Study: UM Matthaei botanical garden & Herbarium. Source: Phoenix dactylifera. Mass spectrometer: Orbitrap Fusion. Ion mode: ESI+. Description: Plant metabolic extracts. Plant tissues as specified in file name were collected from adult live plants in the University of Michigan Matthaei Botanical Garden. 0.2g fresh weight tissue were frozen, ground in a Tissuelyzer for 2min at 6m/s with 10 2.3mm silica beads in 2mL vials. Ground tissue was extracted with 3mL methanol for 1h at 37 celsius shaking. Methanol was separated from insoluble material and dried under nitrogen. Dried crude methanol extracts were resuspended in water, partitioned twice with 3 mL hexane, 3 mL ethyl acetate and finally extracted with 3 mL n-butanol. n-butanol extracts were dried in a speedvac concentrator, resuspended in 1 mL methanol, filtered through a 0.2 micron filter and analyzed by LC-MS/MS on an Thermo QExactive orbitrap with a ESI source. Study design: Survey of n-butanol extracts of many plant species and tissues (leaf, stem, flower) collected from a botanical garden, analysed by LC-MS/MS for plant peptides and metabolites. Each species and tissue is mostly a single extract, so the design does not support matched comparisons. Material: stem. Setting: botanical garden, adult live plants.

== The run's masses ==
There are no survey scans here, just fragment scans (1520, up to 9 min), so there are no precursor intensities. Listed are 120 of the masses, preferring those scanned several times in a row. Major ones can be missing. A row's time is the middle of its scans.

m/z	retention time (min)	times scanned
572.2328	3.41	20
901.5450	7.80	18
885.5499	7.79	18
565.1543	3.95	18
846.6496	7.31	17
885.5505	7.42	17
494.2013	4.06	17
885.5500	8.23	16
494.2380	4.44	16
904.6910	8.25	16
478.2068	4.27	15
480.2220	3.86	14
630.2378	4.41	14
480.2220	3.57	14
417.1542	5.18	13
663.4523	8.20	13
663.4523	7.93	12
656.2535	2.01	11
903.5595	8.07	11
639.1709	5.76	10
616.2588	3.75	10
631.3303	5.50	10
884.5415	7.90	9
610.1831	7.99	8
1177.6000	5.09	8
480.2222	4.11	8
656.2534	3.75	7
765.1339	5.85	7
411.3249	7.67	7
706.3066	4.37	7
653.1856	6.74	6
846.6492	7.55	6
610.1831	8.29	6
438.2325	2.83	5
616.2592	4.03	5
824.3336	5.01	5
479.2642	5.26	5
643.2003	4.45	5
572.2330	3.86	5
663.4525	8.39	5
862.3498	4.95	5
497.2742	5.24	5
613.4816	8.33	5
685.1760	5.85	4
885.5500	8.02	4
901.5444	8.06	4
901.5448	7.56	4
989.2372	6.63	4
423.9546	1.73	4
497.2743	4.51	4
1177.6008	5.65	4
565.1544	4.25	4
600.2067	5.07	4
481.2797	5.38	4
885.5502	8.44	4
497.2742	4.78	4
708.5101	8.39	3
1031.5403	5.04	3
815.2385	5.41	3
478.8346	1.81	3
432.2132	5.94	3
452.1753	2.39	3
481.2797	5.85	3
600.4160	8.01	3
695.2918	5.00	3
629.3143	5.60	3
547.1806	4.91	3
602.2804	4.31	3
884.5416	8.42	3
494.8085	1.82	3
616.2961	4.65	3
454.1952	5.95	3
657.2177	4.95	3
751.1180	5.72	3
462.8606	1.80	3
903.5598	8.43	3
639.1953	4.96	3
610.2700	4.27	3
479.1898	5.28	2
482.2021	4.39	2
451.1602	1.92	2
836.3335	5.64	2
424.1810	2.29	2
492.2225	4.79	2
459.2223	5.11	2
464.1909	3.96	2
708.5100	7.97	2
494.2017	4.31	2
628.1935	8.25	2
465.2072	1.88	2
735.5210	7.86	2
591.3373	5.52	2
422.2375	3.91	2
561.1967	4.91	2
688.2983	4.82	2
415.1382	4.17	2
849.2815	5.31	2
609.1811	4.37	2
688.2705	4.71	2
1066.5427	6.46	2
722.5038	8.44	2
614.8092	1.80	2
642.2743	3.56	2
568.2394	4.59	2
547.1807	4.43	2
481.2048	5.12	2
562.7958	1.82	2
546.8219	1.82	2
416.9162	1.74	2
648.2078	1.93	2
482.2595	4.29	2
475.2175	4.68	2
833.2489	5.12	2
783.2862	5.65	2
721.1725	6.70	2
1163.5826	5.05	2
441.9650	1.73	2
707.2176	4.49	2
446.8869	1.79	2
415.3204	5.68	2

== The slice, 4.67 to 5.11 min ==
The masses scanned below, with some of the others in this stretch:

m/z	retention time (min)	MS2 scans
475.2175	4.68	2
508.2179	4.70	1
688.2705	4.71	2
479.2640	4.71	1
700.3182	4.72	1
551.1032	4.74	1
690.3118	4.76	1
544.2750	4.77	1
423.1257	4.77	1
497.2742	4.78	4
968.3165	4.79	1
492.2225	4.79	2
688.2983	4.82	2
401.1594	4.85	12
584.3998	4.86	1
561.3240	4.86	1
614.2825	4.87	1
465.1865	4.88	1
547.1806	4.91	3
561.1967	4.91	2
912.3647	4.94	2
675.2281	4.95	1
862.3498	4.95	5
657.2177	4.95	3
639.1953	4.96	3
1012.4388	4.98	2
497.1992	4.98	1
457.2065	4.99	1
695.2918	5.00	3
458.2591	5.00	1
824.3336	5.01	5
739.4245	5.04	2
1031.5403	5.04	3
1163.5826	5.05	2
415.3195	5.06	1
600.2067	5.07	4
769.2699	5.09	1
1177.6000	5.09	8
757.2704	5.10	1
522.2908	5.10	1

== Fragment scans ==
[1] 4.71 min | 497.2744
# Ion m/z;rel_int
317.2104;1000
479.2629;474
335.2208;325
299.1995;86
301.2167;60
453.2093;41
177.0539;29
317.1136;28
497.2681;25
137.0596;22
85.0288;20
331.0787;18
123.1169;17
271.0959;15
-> Composition C26H41O9+; not identified further.
Fragment ions: 479.2629 C26H39O8+ loss of H2O | 335.2208 C20H31O4+ | 317.2104 C20H29O3+ | 301.2167 C20H29O2+ | 299.1995 C20H27O2+

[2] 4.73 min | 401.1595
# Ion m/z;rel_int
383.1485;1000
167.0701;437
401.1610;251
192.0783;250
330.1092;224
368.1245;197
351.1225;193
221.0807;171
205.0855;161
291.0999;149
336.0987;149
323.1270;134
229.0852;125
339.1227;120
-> Composition C22H25O7+; not identified further.
Fragment ions: 401.1610 precursor | 383.1485 C22H23O6+ loss of H2O | 368.1245 C21H20O6+• | 351.1225 C21H19O5+ | 339.1227 C20H19O5+ loss of C2H6O2 | 336.0987 C20H16O5+• | 330.1092 C18H18O6+• | 323.1270 C20H19O4+ loss of C2H6O3 | 229.0852 C14H13O3+ | 221.0807 C12H13O4+ | 205.0855 C12H13O3+ | 192.0783 C11H12O3+• | 167.0701 C9H11O3+

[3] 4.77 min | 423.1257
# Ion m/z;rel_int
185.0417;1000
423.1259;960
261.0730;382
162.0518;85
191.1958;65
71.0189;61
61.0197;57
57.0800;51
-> Best ion formula, uncertain: C18H24NaO10+.
Candidates for C18H24O10 [M+Na]+, with the chance of each: 0.11 COc1cc(C=C(C)C(=O)O)cc(OC)c1OC1OC(CO)C(O)C(O)C1O | 0.06 CCOC(=O)c1cccc(OC2OC(CO)C(O)C(O)C2O)c1C(=O)OCC | 0.83 not listed
Fragment ions: 423.1259 precursor | 261.0730 C12H14NaO5+ | 185.0417 C6H10NaO5+

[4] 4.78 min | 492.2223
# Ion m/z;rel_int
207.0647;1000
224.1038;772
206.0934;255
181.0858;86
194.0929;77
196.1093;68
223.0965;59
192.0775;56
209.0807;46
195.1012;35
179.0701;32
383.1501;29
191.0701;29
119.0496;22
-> C25H34NO9+; most likely C25H30O9 as [M+NH4]+. No structure assigned.
Candidates for C25H30O9 [M+NH4]+, with the chance of each: 0.19 COc1cc(C(OC(C)=O)C(C)Oc2c(OC)cc(C=CC=O)cc2OC)cc(OC)c1OC (in silico) | 0.81 not listed
Fragment ions: 224.1038 C12H16O4+• | 223.0965 C12H15O4+ | 209.0807 C11H13O4+ | 207.0647 C11H11O4+ | 206.0934 C12H14O3+• | 181.0858 C10H13O3+

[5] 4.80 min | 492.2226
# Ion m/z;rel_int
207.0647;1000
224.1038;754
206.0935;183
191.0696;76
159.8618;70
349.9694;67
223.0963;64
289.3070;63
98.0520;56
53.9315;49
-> C25H34NO9+; most likely C25H30O9 as [M+NH4]+. No structure assigned.
Candidates for C25H30O9 [M+NH4]+, with the chance of each: 0.19 COc1cc(C(OC(C)=O)C(C)Oc2c(OC)cc(C=CC=O)cc2OC)cc(OC)c1OC (in silico) | 0.81 not listed
Fragment ions: 224.1038 C12H16O4+• | 223.0963 C12H15O4+ | 207.0647 C11H11O4+ | 206.0935 C12H14O3+• | 191.0696 C11H11O3+

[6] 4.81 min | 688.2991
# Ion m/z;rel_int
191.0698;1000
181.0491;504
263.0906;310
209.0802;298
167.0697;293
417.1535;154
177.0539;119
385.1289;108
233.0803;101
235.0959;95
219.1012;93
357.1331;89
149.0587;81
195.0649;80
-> C35H46NO13+; most likely C35H42O13 as [M+NH4]+. No structure assigned. Class: Furanoid lignans.
Fragment ions: 417.1535 C22H25O8+ | 385.1289 C21H21O7+ | 357.1331 C20H21O6+ | 263.0906 C14H15O5+ | 235.0959 C13H15O4+ | 233.0803 C13H13O4+ | 219.1012 C13H15O3+ | 209.0802 C11H13O4+ | 195.0649 C10H11O4+ | 191.0698 C11H11O3+ | 181.0491 C9H9O4+ | 177.0539 C10H9O3+ | 167.0697 C9H11O3+

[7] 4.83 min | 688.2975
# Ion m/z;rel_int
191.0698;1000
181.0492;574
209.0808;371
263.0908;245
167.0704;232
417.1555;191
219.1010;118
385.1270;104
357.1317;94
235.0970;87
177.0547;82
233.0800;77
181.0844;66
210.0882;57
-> C35H46NO13+; most likely C35H42O13 as [M+NH4]+. No structure assigned. Class: Furanoid lignans.
Fragment ions: 417.1555 C22H25O8+ | 385.1270 C21H21O7+ | 263.0908 C14H15O5+ | 235.0970 C13H15O4+ | 233.0800 C13H13O4+ | 219.1010 C13H15O3+ | 209.0808 C11H13O4+ | 191.0698 C11H11O3+ | 181.0492 C9H9O4+ | 177.0547 C10H9O3+ | 167.0704 C9H11O3+

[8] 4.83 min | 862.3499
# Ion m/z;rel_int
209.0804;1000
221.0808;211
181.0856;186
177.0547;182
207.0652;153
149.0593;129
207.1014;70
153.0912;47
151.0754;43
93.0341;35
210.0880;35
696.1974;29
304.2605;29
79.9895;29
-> Best ion formula, uncertain: C43H52N5O14+. Another ion of the same compound would help confirm this.
Fragment ions: 221.0808 C12H13O4+ | 209.0804 C11H13O4+ | 207.1014 C12H15O3+ | 207.0652 C11H11O4+ | 181.0856 C10H13O3+ | 177.0547 C10H9O3+ | 153.0912 C9H13O2+ | 151.0754 C9H11O2+ | 149.0593 C9H9O2+

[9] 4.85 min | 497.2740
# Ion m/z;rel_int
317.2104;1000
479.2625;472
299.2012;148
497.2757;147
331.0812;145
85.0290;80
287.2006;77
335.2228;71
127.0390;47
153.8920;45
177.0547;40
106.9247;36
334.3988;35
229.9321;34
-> Composition C26H41O9+; not identified further.
Fragment ions: 497.2757 precursor | 479.2625 C26H39O8+ loss of H2O | 335.2228 C20H31O4+ | 317.2104 C20H29O3+ | 299.2012 C20H27O2+ | 287.2006 C19H27O2+ | 127.0390 C6H7O3+ | 85.0290 C4H5O2+

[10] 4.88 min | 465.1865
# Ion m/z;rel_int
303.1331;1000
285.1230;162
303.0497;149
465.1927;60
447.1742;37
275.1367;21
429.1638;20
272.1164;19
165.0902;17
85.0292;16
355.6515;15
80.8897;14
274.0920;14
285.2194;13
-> C22H29N2O9+; most likely C22H28N2O9 as [M+H]+. No structure assigned. A better scan would help confirm this.
Fragment ions: 465.1927 precursor | 303.1331 C16H19N2O4+ | 303.0497 C15H11O7+ | 285.1230 C16H17N2O3+

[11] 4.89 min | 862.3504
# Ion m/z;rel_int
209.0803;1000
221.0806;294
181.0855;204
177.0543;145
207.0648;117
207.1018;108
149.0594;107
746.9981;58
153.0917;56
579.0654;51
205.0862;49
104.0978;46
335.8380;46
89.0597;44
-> Best ion formula, uncertain: C43H52N5O14+. Another ion of the same compound would help confirm this.
Fragment ions: 579.0654 C25H15N4O13+ | 221.0806 C12H13O4+ | 209.0803 C11H13O4+ | 207.1018 C12H15O3+ | 207.0648 C11H11O4+ | 205.0862 C12H13O3+ | 181.0855 C10H13O3+ | 177.0543 C10H9O3+ | 153.0917 C9H13O2+ | 149.0594 C9H9O2+ | 89.0597 C4H9O2+

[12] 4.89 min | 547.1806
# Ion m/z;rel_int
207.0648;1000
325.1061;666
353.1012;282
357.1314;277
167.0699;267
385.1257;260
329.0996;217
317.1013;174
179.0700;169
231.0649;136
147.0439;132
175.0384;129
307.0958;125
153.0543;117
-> Composition C27H31O12+; not identified further.
Fragment ions: 353.1012 C20H17O6+ | 325.1061 C19H17O5+ | 317.1013 C17H17O6+ | 307.0958 C19H15O4+ | 231.0649 C13H11O4+ | 207.0648 C11H11O4+ | 179.0700 C10H11O3+ | 175.0384 C10H7O3+ | 167.0699 C9H11O3+ | 153.0543 C8H9O3+ | 147.0439 C9H7O2+

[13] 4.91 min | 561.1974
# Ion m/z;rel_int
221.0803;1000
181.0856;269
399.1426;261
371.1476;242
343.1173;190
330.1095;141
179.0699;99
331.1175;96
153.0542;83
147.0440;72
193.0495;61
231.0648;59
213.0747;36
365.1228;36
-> The ion is best explained as C28H33O12+.
Fragment ions: 399.1426 C22H23O7+ | 371.1476 C21H23O6+ | 343.1173 C19H19O6+ | 331.1175 C18H19O6+ | 330.1095 C18H18O6+• | 231.0648 C13H11O4+ | 221.0803 C12H13O4+ | 193.0495 C10H9O4+ | 181.0856 C10H13O3+ | 179.0699 C10H11O3+ | 153.0542 C8H9O3+ | 147.0440 C9H7O2+

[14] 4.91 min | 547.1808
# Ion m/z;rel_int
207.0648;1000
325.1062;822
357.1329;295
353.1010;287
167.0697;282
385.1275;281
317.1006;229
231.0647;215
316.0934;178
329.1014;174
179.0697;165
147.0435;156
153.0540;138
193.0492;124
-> Composition C27H31O12+; not identified further.
Fragment ions: 385.1275 C21H21O7+ | 357.1329 C20H21O6+ | 353.1010 C20H17O6+ | 329.1014 C18H17O6+ | 325.1062 C19H17O5+ | 317.1006 C17H17O6+ | 316.0934 C17H16O6+• | 231.0647 C13H11O4+ | 207.0648 C11H11O4+ | 193.0492 C10H9O4+ | 179.0697 C10H11O3+ | 167.0697 C9H11O3+ | 153.0540 C8H9O3+ | 147.0435 C9H7O2+

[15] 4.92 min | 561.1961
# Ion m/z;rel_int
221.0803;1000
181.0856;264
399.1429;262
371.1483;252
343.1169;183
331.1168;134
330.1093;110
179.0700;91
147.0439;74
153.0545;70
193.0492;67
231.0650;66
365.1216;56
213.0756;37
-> Best ion formula, uncertain: C26H34NaO12+. A better scan would help confirm this.
Fragment ions: 399.1429 C20H24NaO7+ | 231.0650 C13H11O4+ | 221.0803 C12H13O4+ | 193.0492 C10H9O4+ | 181.0856 C10H13O3+ | 179.0700 C10H11O3+ | 153.0545 C8H9O3+ | 147.0439 C9H7O2+

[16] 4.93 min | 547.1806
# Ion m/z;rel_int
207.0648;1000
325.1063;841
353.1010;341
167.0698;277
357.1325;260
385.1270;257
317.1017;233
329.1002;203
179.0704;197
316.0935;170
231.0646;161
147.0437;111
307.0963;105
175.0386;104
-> Composition C27H31O12+; not identified further.
Fragment ions: 385.1270 C21H21O7+ | 357.1325 C20H21O6+ | 353.1010 C20H17O6+ | 325.1063 C19H17O5+ | 317.1017 C17H17O6+ | 316.0935 C17H16O6+• | 307.0963 C19H15O4+ | 231.0646 C13H11O4+ | 207.0648 C11H11O4+ | 179.0704 C10H11O3+ | 175.0386 C10H7O3+ | 167.0698 C9H11O3+ | 147.0437 C9H7O2+

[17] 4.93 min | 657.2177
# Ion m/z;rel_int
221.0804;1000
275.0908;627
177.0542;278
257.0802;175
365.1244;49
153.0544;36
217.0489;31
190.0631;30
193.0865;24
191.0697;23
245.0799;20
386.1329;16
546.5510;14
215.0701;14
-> C33H37O14+; most likely C33H36O14 as [M+H]+. No structure assigned.
Fragment ions: 365.1244 C18H21O8+ | 275.0908 C15H15O5+ | 257.0802 C15H13O4+ | 221.0804 C12H13O4+ | 177.0542 C10H9O3+

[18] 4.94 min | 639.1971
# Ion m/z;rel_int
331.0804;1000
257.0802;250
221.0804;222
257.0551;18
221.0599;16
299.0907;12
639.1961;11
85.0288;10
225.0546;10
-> Tentative formulas, best first: C35H31N2O10+, score 0.11.

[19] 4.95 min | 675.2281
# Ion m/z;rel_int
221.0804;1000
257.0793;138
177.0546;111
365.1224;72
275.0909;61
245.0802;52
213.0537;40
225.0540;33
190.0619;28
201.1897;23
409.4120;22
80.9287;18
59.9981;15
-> Best ion formula, uncertain: C31H40NaO15+. A better scan would help confirm this.
Fragment ions: 275.0909 C15H15O5+ | 257.0793 C13H14NaO4+ | 245.0802 C14H13O4+ | 221.0804 C12H13O4+ | 177.0546 C10H9O3+

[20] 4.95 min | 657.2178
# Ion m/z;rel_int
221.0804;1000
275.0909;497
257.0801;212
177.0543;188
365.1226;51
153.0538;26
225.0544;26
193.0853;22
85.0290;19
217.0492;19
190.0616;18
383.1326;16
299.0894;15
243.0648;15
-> C33H37O14+; most likely C33H36O14 as [M+H]+. No structure assigned.
Fragment ions: 365.1226 C18H21O8+ | 275.0909 C15H15O5+ | 257.0801 C15H13O4+ | 221.0804 C12H13O4+ | 177.0543 C10H9O3+

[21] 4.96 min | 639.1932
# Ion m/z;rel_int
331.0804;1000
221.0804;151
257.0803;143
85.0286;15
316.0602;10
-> Tentative formulas, best first: C29H35O16+, score 0.75. If right, neutral C29H34O16, [M+H]+. Assuming C29H35O16+: fragment formulas: 331.0804 C17H15O7+, 257.0803 C15H13O4+, 221.0804 C12H13O4+.

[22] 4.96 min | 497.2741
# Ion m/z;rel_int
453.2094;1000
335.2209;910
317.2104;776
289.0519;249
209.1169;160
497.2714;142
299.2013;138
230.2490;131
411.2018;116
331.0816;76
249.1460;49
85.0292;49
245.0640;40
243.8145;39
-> Best ion formula, uncertain: C26H41O9+.
Fragment ions: 497.2714 precursor | 411.2018 C21H31O8+ loss of C5H10O | 335.2209 C20H31O4+ | 317.2104 C20H29O3+ | 299.2013 C20H27O2+ | 209.1169 C12H17O3+ | 85.0292 C4H5O2+

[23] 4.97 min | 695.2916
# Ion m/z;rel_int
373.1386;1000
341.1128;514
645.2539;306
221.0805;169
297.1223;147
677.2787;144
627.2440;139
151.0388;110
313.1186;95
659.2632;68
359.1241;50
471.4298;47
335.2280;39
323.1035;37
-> C35H43N4O11+; most likely C35H42N4O11 as [M+H]+. No structure assigned. Class: Tetrapyrroles and derivatives.
Candidates for C35H42N4O11 [M+H]+, with the chance of each: 0.07 COC(=O)C1C(=O)c2c([nH]c(Cc3[nH]c(C(=O)O)c(C)c3CCO)c2C)C1c1[nH]c(CC2NC(=O)C(C(O)CO)=C2C)c(C)c1CCC(=O)O (in silico) | 0.04 COC(=O)C1(O)C(=O)c2c([nH]c(Cc3[nH]c(C=O)c(C)c3CCO)c2C)C1c1[nH]c(CC2NC(=O)C(C(O)CO)=C2C)c(C)c1CCC(=O)O (in silico) | 0.89 not listed
Fragment ions: 645.2539 C34H37N4O9+ | 627.2440 C34H35N4O8+ | 373.1386 C19H21N2O6+ | 359.1241 C18H19N2O6+ | 341.1128 C18H17N2O5+ | 313.1186 C17H17N2O4+ | 297.1223 C17H17N2O3+ | 221.0805 C12H13O4+ | 151.0388 C8H7O3+

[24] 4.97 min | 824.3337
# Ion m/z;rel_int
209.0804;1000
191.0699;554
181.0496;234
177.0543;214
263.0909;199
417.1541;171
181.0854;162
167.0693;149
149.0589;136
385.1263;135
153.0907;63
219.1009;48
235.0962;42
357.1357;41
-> C39H54NO18+; most likely C39H50O18 as [M+NH4]+. No structure assigned. Class: Lignan glycosides.
Candidates for C39H50O18 [M+NH4]+, with the chance of each: 0.09 COc1cc(C2OCC3C(c4cc(OC)c(OC(CO)C(O)c5cc(OC)c(OC6OC(CO)C(O)C(O)C6O)c(OC)c5)c(OC)c4)OCC23)cc(OC)c1O | 0.07 COc1cc(C(O)C(CO)Oc2c(OC)cc(C3OCC4C(c5cc(OC)c(OC6OC(CO)C(O)C(O)C6O)c(OC)c5)OCC34)cc2OC)cc(OC)c1O | 0.84 not listed
Fragment ions: 417.1541 C22H25O8+ | 263.0909 C14H15O5+ | 235.0962 C13H15O4+ | 219.1009 C13H15O3+ | 209.0804 C11H13O4+ | 191.0699 C11H11O3+ | 181.0854 C10H13O3+ | 181.0496 C9H9O4+ | 177.0543 C10H9O3+ | 153.0907 C9H13O2+ | 149.0589 C9H9O2+

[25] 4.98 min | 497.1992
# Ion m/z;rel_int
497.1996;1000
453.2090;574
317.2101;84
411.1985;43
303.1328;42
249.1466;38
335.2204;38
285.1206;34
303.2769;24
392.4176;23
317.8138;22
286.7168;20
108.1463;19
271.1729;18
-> C22H34NaO11+; most likely C22H34O11 as [M+Na]+. No structure assigned.
Fragment ions: 497.1996 precursor | 453.2090 C21H34NaO9+ loss of CO2 | 411.1985 C19H32NaO8+ loss of C3H2O3 | 249.1466 C13H22NaO3+

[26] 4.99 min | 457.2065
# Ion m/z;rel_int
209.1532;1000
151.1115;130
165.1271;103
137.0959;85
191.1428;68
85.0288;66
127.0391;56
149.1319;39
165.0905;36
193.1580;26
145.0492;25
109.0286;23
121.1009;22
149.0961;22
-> Composition C22H33O10+; not identified further.
Fragment ions: 209.1532 C13H21O2+ | 191.1428 C13H19O+ | 165.1271 C11H17O+ | 151.1115 C10H15O+ | 137.0959 C9H13O+ | 127.0391 C6H7O3+ | 85.0288 C4H5O2+

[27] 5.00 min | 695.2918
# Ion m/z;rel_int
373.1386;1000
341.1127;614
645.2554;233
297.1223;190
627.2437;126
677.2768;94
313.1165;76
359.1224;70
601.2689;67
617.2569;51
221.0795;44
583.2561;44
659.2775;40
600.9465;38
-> C35H43N4O11+; most likely C35H42N4O11 as [M+H]+. No structure assigned. Class: Tetrapyrroles and derivatives.
Candidates for C35H42N4O11 [M+H]+, with the chance of each: 0.07 COC(=O)C1C(=O)c2c([nH]c(Cc3[nH]c(C(=O)O)c(C)c3CCO)c2C)C1c1[nH]c(CC2NC(=O)C(C(O)CO)=C2C)c(C)c1CCC(=O)O (in silico) | 0.04 COC(=O)C1(O)C(=O)c2c([nH]c(Cc3[nH]c(C=O)c(C)c3CCO)c2C)C1c1[nH]c(CC2NC(=O)C(C(O)CO)=C2C)c(C)c1CCC(=O)O (in silico) | 0.89 not listed
Fragment ions: 645.2554 C34H37N4O9+ | 627.2437 C34H35N4O8+ | 601.2689 C33H37N4O7+ loss of C2H6O4 | 373.1386 C19H21N2O6+ | 359.1224 C18H19N2O6+ | 341.1127 C18H17N2O5+ | 297.1223 C17H17N2O3+

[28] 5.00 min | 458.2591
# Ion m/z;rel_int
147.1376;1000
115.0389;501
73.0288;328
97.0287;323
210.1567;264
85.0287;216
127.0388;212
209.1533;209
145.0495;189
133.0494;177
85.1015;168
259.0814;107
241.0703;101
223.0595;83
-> C19H40NO11+; most likely C19H36O11 as [M+NH4]+. No structure assigned.
Candidates for C19H36O11 [M+NH4]+, with the chance of each: 0.10 CCCCCCOCCOC1OC(COC2OCC(O)C(O)C2O)C(O)C(O)C1O (in silico) | 0.90 not listed
Fragment ions: 241.0703 C11H13O6+ | 223.0595 C11H11O5+ | 209.1533 C13H21O2+ | 147.1376 C8H19O2+ | 145.0495 C6H9O4+ | 133.0494 C5H9O4+ | 127.0388 C6H7O3+ | 115.0389 C5H7O3+ | 97.0287 C5H5O2+ | 85.1015 C6H13+ | 85.0287 C4H5O2+ | 73.0288 C3H5O2+

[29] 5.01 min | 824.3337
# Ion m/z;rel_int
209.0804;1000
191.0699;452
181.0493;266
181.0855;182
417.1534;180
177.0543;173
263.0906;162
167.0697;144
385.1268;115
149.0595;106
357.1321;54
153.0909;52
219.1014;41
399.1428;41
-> C39H54NO18+; most likely C39H50O18 as [M+NH4]+. No structure assigned. Class: Lignan glycosides.
Candidates for C39H50O18 [M+NH4]+, with the chance of each: 0.09 COc1cc(C2OCC3C(c4cc(OC)c(OC(CO)C(O)c5cc(OC)c(OC6OC(CO)C(O)C(O)C6O)c(OC)c5)c(OC)c4)OCC23)cc(OC)c1O | 0.07 COc1cc(C(O)C(CO)Oc2c(OC)cc(C3OCC4C(c5cc(OC)c(OC6OC(CO)C(O)C(O)C6O)c(OC)c5)OCC34)cc2OC)cc(OC)c1O | 0.84 not listed
Fragment ions: 417.1534 C22H25O8+ | 399.1428 C22H23O7+ | 385.1268 C21H21O7+ | 357.1321 C20H21O6+ | 263.0906 C14H15O5+ | 219.1014 C13H15O3+ | 209.0804 C11H13O4+ | 191.0699 C11H11O3+ | 181.0855 C10H13O3+ | 181.0493 C9H9O4+ | 177.0543 C10H9O3+ | 167.0697 C9H11O3+ | 153.0909 C9H13O2+ | 149.0595 C9H9O2+

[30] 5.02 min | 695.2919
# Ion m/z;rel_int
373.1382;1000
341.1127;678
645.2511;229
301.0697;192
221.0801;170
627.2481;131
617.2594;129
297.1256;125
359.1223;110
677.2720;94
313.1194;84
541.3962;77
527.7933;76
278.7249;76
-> C35H43N4O11+; most likely C35H42N4O11 as [M+H]+. No structure assigned. Class: Tetrapyrroles and derivatives.
Candidates for C35H42N4O11 [M+H]+, with the chance of each: 0.07 COC(=O)C1C(=O)c2c([nH]c(Cc3[nH]c(C(=O)O)c(C)c3CCO)c2C)C1c1[nH]c(CC2NC(=O)C(C(O)CO)=C2C)c(C)c1CCC(=O)O (in silico) | 0.04 COC(=O)C1(O)C(=O)c2c([nH]c(Cc3[nH]c(C=O)c(C)c3CCO)c2C)C1c1[nH]c(CC2NC(=O)C(C(O)CO)=C2C)c(C)c1CCC(=O)O (in silico) | 0.89 not listed
Fragment ions: 627.2481 C34H35N4O8+ | 617.2594 C33H37N4O8+ loss of C2H6O3 | 373.1382 C19H21N2O6+ | 341.1127 C18H17N2O5+ | 313.1194 C17H17N2O4+ | 297.1256 C20H15N3+•

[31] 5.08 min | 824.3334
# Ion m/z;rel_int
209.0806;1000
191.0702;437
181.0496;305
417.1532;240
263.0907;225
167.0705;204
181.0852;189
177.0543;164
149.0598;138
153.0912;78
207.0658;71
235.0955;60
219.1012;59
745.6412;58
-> C39H54NO18+; most likely C39H50O18 as [M+NH4]+. No structure assigned. Class: Lignan glycosides.
Candidates for C39H50O18 [M+NH4]+, with the chance of each: 0.09 COc1cc(C2OCC3C(c4cc(OC)c(OC(CO)C(O)c5cc(OC)c(OC6OC(CO)C(O)C(O)C6O)c(OC)c5)c(OC)c4)OCC23)cc(OC)c1O | 0.07 COc1cc(C(O)C(CO)Oc2c(OC)cc(C3OCC4C(c5cc(OC)c(OC6OC(CO)C(O)C(O)C6O)c(OC)c5)OCC34)cc2OC)cc(OC)c1O | 0.84 not listed
Fragment ions: 417.1532 C22H25O8+ | 263.0907 C14H15O5+ | 235.0955 C13H15O4+ | 219.1012 C13H15O3+ | 209.0806 C11H13O4+ | 207.0658 C11H11O4+ | 191.0702 C11H11O3+ | 181.0852 C10H13O3+ | 181.0496 C9H9O4+ | 177.0543 C10H9O3+ | 167.0705 C9H11O3+ | 153.0912 C9H13O2+ | 149.0598 C9H9O2+

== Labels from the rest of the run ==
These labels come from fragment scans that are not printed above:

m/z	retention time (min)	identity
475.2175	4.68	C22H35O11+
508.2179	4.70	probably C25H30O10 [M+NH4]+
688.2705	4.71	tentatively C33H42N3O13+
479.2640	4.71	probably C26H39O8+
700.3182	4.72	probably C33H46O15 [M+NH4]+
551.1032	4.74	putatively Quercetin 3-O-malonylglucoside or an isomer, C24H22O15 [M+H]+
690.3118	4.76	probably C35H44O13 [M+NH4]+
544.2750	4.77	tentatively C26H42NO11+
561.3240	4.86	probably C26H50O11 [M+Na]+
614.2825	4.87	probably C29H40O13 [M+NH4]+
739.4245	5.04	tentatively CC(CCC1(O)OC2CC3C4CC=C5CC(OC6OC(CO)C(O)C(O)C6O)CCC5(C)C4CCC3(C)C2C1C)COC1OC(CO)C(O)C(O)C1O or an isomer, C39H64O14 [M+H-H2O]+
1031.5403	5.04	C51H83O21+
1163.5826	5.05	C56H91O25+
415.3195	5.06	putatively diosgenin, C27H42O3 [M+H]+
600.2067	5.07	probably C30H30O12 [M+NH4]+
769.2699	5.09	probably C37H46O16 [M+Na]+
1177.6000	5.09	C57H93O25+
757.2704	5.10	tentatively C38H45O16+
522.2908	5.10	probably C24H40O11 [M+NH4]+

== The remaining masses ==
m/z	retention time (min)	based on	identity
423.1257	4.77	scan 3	tentatively C18H24NaO10+
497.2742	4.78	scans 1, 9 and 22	C26H41O9+
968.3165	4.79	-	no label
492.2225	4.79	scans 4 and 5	probably C25H30O9 [M+NH4]+
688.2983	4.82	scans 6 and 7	probably C35H42O13 [M+NH4]+
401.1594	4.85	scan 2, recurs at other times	C22H25O7+ (perhaps background, or a peak's tail)
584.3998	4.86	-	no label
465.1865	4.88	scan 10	probably C22H28N2O9 [M+H]+
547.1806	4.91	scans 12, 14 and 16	C27H31O12+
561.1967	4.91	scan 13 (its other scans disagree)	C28H33O12+
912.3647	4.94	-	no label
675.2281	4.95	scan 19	tentatively C31H40NaO15+
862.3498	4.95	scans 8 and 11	tentatively C43H52N5O14+
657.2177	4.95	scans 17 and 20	probably C33H36O14 [M+H]+
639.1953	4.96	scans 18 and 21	no label
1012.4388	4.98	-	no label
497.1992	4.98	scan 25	probably C22H34O11 [M+Na]+
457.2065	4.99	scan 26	C22H33O10+
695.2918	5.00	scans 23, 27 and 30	probably C35H42N4O11 [M+H]+
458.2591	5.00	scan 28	probably C19H36O11 [M+NH4]+
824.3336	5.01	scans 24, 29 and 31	probably C39H50O18 [M+NH4]+